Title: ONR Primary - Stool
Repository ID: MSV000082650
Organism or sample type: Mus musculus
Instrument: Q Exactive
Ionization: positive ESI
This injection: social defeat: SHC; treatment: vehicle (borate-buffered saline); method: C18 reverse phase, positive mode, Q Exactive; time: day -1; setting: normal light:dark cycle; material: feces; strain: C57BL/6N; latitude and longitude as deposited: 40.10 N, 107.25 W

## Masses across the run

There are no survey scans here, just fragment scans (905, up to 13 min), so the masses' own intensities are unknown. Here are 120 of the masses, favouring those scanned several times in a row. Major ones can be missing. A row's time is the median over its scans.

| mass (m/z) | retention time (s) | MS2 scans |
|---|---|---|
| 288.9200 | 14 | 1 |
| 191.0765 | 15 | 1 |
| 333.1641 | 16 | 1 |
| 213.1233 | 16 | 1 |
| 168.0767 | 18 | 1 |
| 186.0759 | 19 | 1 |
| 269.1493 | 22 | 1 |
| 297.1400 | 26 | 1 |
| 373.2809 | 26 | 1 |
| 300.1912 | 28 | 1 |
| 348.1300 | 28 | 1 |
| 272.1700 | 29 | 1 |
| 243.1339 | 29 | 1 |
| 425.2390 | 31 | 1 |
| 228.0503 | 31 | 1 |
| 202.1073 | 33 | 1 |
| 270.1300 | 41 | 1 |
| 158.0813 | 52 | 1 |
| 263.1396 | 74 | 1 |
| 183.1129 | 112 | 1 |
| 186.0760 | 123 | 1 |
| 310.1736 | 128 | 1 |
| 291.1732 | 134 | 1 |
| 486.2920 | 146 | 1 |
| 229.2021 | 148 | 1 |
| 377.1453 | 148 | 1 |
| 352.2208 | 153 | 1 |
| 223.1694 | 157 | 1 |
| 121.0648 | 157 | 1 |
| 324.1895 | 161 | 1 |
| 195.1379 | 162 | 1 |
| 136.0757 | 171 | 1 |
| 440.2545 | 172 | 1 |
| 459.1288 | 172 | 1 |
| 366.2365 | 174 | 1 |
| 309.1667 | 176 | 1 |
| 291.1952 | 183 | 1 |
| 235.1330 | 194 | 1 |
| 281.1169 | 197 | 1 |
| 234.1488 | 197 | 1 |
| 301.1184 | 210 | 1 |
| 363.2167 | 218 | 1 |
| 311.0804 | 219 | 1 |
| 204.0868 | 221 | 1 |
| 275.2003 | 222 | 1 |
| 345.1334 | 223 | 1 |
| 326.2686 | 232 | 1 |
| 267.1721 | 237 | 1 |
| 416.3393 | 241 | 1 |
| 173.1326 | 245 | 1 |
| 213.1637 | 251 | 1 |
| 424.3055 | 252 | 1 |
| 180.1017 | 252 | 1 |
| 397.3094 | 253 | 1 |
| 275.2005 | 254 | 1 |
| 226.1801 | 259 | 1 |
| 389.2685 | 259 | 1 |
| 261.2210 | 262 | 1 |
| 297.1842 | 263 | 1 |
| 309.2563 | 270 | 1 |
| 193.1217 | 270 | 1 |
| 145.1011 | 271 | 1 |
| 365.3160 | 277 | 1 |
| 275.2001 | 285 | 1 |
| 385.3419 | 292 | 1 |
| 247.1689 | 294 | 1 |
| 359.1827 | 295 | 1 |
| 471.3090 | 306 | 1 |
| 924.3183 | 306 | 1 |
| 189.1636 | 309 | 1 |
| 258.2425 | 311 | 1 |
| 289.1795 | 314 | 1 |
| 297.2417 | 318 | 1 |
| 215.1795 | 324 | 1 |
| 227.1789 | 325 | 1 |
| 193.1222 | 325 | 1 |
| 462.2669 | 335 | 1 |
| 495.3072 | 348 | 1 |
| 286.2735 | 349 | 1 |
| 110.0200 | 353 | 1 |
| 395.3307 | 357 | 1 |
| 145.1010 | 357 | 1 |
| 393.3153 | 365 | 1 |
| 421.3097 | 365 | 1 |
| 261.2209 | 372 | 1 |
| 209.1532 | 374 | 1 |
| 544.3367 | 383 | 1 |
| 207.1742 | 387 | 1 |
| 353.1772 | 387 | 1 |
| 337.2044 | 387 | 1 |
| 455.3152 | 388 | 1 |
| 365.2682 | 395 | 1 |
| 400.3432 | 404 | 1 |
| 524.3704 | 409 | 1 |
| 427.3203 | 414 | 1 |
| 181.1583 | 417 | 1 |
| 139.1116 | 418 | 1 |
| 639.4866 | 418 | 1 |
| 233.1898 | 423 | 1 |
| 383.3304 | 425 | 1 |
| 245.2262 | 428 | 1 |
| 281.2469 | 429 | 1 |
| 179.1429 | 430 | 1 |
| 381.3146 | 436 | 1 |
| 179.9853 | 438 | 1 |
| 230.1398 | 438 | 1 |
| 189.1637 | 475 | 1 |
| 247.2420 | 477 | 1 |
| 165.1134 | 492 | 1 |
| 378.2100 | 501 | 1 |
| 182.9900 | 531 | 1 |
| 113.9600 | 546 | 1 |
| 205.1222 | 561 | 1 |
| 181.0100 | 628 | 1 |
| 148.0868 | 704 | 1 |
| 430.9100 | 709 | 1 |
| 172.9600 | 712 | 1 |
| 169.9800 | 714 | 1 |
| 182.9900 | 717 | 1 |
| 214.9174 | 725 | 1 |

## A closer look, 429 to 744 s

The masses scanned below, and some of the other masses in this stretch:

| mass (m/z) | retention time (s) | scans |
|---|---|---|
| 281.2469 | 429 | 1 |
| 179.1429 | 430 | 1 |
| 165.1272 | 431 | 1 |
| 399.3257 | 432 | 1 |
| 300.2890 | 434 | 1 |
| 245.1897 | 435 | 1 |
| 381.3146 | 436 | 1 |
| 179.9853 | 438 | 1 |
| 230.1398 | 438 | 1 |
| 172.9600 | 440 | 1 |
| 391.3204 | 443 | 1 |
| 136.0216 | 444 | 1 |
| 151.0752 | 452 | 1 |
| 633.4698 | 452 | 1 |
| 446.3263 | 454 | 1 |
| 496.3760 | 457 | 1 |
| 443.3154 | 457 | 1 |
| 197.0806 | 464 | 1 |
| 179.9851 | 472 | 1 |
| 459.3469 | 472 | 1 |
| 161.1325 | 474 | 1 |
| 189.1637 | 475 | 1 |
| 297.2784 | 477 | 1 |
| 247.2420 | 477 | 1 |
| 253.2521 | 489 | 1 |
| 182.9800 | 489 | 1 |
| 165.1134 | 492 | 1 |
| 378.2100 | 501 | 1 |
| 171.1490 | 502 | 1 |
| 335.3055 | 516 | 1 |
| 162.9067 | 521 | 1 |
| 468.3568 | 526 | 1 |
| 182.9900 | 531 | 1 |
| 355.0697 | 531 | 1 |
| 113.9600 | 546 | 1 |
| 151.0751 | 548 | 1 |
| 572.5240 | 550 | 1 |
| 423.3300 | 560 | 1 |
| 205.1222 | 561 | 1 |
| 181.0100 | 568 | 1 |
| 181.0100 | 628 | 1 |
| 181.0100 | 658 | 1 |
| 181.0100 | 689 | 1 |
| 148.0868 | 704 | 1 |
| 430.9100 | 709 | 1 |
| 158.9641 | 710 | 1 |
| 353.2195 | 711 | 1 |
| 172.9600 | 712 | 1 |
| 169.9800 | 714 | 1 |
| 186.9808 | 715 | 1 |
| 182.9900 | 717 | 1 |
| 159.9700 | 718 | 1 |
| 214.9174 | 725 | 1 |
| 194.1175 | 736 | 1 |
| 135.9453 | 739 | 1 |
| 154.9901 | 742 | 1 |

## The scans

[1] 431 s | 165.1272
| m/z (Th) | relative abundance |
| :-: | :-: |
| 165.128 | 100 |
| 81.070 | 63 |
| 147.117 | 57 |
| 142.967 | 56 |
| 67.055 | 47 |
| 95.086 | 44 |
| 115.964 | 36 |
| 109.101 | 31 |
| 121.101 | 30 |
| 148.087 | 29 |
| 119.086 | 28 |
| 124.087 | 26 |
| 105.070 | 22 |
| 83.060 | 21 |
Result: Ion formula C11H17O+; adduct and structure open. (p = 1.00)

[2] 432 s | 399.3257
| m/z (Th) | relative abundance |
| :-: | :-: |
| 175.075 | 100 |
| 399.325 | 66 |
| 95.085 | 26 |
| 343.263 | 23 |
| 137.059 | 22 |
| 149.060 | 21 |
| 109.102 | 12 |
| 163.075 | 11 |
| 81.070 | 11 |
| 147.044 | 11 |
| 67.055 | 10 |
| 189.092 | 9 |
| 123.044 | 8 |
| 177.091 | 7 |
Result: Tentative composition C27H43O2+. Another ion of the same compound would help confirm this. (p = 0.67)

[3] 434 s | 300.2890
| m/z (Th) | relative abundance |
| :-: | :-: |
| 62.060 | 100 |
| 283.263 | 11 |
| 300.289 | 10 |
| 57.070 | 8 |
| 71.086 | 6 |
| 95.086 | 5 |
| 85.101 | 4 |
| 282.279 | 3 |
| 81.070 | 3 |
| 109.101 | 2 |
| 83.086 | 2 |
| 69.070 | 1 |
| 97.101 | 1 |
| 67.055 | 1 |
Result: C18H37NO2, seen as [M+H]+. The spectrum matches Palmitoylethanolamide, CCCCCCCCCCCCCCCC(=O)NCCO (MSI level 2). Branching and double-bond position are not determined by this spectrum.

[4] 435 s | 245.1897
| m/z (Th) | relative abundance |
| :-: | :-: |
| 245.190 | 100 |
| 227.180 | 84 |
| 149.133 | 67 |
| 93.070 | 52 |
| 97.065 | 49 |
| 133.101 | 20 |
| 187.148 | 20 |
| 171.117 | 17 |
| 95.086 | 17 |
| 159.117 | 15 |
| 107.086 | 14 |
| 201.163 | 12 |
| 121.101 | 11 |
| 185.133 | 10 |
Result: Ion formula C17H25O+; adduct and structure open. (p = 1.00)

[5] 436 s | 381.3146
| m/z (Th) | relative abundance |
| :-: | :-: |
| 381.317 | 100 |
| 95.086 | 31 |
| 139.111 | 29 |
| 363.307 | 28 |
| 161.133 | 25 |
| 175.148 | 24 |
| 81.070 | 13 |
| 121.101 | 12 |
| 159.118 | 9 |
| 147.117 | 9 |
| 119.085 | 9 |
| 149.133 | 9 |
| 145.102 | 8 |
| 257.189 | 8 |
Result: Ion formula C27H41O+; adduct and structure open. (p = 0.96)

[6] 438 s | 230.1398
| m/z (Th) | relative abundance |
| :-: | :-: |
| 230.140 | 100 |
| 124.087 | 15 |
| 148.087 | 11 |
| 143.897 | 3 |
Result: Fragments: 148.087 C8H10N3+, 124.087 C6H10N3+. Ion formula C12H16N5+; adduct and structure open. (p = 0.92)

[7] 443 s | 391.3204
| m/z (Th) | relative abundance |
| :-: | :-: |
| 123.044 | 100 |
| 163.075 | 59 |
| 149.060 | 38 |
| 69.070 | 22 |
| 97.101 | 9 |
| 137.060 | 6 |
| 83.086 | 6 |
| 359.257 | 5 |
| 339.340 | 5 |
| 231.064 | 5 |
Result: Ion formula C25H43O3+; adduct and structure open. (p = 1.00).
Ranked candidates for C25H42O3 [M+H]+:
- 1-(3,5-dihydroxyphenyl)nonadecan-2-one, CCCCCCCCCCCCCCCCCC(=O)Cc1cc(O)cc(O)c1: 10%
- OCCCCCCCCCCC=CCCCCCCCc1cc(O)cc(O)c1 (in silico): 3%
- other: 87%

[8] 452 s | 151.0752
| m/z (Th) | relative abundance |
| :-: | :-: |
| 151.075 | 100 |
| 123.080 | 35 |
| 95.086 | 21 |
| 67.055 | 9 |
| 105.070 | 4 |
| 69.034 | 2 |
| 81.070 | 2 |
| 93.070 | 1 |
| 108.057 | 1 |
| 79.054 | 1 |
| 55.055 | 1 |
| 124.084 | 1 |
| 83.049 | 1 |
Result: Level 3: related to the [M+H]+ ion of 4-Methylcatechol, Cc1ccc(O)c(O)c1, with +C2H2 (+26.0157 Da). That gives C9H10O2 ([M+H]+). Most simply C2H2 more (two carbons and a double bond), position undetermined. The link is tentative.

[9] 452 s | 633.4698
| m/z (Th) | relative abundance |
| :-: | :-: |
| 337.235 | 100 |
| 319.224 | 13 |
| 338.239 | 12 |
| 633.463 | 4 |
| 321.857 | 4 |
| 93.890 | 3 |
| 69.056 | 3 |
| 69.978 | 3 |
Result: Assigned product ions: 337.235 C18H34NaO4+, 319.224 C18H32NaO3+. Likely formula C36H66O7 ([M+Na]+, ion C36H66NaO7+). (p = 0.71).
Ranked candidates for C36H66O7 [M+Na]+:
- CCCCCC=CCC(O)C(O)CCCCCCCC(=O)OC(CCCCCCCC(=O)O)C(O)CC=CCCCCC (in silico): 6%
- CCCCCC=CCC(O)C(O)CCCCCCCC(=O)OC(CC=CCCCCC)C(O)CCCCCCCC(=O)O (in silico): 3%
- CCCCCCC(O)CC=CCCCCCCC(O)C(=O)OC(CCCCCCC=CCC(O)CCCCCC)C(=O)O (in silico): 3%
- other: 88%

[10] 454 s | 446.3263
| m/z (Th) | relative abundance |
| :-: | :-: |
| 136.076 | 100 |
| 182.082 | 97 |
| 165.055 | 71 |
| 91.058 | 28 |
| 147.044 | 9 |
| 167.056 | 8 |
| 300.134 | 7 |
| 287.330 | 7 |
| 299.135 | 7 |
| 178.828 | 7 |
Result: Ion formula C27H44NO4+; adduct and structure open. (p = 1.00)

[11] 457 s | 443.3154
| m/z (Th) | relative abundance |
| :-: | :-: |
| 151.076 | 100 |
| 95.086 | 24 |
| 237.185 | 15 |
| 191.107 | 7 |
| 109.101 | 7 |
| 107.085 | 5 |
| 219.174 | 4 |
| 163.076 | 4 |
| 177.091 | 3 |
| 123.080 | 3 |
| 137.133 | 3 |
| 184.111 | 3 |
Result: Fragment formulas: 151.076 C9H11O2+, 95.086 C7H11+. Ion formula C28H43O4+; adduct and structure open. (p = 1.00)

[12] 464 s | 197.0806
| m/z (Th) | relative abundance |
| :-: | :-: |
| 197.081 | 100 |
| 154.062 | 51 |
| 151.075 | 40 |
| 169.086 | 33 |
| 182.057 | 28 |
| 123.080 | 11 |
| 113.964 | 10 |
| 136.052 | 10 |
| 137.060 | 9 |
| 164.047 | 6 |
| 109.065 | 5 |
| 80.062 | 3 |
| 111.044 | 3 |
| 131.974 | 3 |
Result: Fragments: 169.086 C9H13O3+, 151.075 C9H11O2+, 123.080 C8H11O+. Likely formula C10H12O4 ([M+H]+, ion C10H13O4+). (p = 0.98).
Ranked candidates for C10H12O4 [M+H]+:
- 2,6-dimethoxy-3,5-dimethylcyclohexa-2,5-diene-1,4-dione, COC1=C(C)C(=O)C(C)=C(OC)C1=O: 7%
- Aurantiogliocladin, COC1=C(OC)C(=O)C(C)=C(C)C1=O: 5%
- 4,5-dimethoxy-3,6-dimethylcyclohexa-3,5-diene-1,2-dione, COC1=C(C)C(=O)C(=O)C(C)=C1OC: 4%
- other: 84%

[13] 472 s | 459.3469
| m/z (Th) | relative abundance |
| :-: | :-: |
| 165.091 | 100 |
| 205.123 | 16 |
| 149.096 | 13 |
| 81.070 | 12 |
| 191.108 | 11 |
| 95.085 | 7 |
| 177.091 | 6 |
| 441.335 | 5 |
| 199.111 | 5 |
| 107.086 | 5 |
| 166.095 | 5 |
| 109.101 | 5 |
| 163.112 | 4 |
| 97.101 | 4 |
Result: Fragments: 205.123 C13H17O2+, 165.091 C10H13O2+. Ion formula C29H47O4+; adduct and structure open. (p = 1.00) Class: Prenol lipids.

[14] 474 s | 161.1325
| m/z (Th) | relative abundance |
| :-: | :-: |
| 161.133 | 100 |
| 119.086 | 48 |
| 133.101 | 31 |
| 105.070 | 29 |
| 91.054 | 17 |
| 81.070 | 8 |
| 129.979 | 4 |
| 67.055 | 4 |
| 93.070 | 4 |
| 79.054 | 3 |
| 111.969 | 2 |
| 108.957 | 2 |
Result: Fragments: 133.101 C10H13+, 119.086 C9H11+, 105.070 C8H9+, 91.054 C7H7+, 81.070 C6H9+, 67.055 C5H7+. Ion formula C12H17+; adduct and structure open. (p = 1.00)

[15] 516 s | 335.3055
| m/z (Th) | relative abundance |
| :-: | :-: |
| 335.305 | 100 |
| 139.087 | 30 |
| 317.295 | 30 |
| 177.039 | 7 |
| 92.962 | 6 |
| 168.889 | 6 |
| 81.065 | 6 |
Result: Ion formula C21H39N2O+; adduct and structure open. (p = 0.96)

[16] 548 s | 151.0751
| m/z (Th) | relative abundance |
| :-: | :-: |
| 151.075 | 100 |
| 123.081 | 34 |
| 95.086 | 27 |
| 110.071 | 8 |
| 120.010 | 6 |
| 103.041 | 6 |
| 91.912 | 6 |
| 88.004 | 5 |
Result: Ion formula C9H11O2+; adduct and structure open. This scan alone may not settle the call. (p = 0.97)

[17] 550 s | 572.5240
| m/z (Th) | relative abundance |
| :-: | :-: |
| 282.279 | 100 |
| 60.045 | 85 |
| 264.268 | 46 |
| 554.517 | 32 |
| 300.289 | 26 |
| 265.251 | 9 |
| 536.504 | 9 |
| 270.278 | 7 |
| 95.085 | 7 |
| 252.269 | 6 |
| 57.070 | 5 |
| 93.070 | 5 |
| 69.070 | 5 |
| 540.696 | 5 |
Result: Likely formula C34H69NO5 ([M+H]+, ion C34H70NO5+). (p = 0.98)

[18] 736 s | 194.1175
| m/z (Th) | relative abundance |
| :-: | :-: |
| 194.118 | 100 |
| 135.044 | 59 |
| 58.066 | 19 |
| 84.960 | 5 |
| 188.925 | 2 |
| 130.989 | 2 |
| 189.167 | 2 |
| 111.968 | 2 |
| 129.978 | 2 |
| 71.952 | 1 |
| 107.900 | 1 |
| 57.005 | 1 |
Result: Likely formula C11H15NO2 ([M+H]+, ion C11H16NO2+). This scan alone may not settle the call. (p = 0.85).
Ranked candidates for C11H15NO2 [M+H]+:
- 1,3-Benzodioxolylbutanamine, CCC(N)Cc1ccc2c(c1)OCO2: 20%
- 3-[[ethyl(methyl)amino]methyl]benzoic acid, CCN(C)Cc1cccc(C(=O)O)c1: 4%
- other: 76%

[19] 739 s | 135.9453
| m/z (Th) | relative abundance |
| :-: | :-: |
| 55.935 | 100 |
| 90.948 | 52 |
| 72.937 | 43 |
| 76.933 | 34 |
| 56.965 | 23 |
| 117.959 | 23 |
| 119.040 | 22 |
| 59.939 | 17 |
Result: Reads as inorganic or metal-containing ion. (p = 0.80)

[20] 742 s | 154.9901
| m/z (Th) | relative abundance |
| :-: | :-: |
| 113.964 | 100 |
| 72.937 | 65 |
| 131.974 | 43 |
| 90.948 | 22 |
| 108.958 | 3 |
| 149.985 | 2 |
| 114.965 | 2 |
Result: Reads as inorganic or metal-containing ion. (p = 0.80)

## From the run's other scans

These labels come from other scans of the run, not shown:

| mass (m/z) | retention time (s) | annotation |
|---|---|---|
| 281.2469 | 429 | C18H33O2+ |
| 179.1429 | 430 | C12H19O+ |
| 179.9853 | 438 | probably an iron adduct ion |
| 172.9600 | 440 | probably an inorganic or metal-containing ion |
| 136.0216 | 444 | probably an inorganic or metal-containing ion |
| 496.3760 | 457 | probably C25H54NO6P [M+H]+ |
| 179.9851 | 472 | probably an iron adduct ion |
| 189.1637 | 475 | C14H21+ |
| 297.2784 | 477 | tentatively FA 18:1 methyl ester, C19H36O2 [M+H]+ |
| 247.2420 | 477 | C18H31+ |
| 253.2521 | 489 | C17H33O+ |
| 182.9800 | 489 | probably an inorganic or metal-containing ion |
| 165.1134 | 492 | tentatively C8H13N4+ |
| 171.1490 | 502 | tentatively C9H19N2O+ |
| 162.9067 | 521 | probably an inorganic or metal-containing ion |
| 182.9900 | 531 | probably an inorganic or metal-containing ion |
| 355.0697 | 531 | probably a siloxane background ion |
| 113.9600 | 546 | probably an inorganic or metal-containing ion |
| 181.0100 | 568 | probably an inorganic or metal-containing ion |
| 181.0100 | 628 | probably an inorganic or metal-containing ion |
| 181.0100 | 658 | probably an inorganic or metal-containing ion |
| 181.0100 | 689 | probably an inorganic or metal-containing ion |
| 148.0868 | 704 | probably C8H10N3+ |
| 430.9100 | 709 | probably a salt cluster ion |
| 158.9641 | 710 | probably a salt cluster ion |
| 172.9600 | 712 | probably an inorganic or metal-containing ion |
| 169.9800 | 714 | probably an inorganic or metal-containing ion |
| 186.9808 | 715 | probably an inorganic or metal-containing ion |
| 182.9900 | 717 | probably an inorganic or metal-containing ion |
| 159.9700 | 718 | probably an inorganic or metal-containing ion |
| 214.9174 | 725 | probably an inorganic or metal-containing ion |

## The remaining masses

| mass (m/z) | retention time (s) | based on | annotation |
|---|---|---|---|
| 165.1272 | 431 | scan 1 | C11H17O+ |
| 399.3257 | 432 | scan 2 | tentatively C27H43O2+ |
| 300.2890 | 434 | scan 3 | putatively Palmitoylethanolamide or an isomer, C18H37NO2 [M+H]+ |
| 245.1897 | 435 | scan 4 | C17H25O+ |
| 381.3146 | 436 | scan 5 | C27H41O+ |
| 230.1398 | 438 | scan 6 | C12H16N5+ |
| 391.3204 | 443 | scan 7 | C25H43O3+ |
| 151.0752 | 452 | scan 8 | probably C9H10O2 [M+H]+ |
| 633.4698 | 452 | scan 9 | probably C36H66O7 [M+Na]+ |
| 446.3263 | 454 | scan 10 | C27H44NO4+ |
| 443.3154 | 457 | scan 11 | C28H43O4+ |
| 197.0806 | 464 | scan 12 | probably C10H12O4 [M+H]+ |
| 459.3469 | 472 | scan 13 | C29H47O4+ |
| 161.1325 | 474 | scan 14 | C12H17+ |
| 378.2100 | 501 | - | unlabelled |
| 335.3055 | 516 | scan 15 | C21H39N2O+ |
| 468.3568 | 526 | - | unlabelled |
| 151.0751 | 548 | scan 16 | probably C9H11O2+ |
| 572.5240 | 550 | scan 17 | probably C34H69NO5 [M+H]+ |
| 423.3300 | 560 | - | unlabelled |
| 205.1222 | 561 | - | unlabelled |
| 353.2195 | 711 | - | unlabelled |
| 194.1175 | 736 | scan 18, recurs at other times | probably C11H15NO2 [M+H]+ (perhaps background, or a peak's tail) |
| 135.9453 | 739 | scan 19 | probably an inorganic or metal-containing ion |
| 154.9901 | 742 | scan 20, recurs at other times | probably an inorganic or metal-containing ion (perhaps background, or a peak's tail) |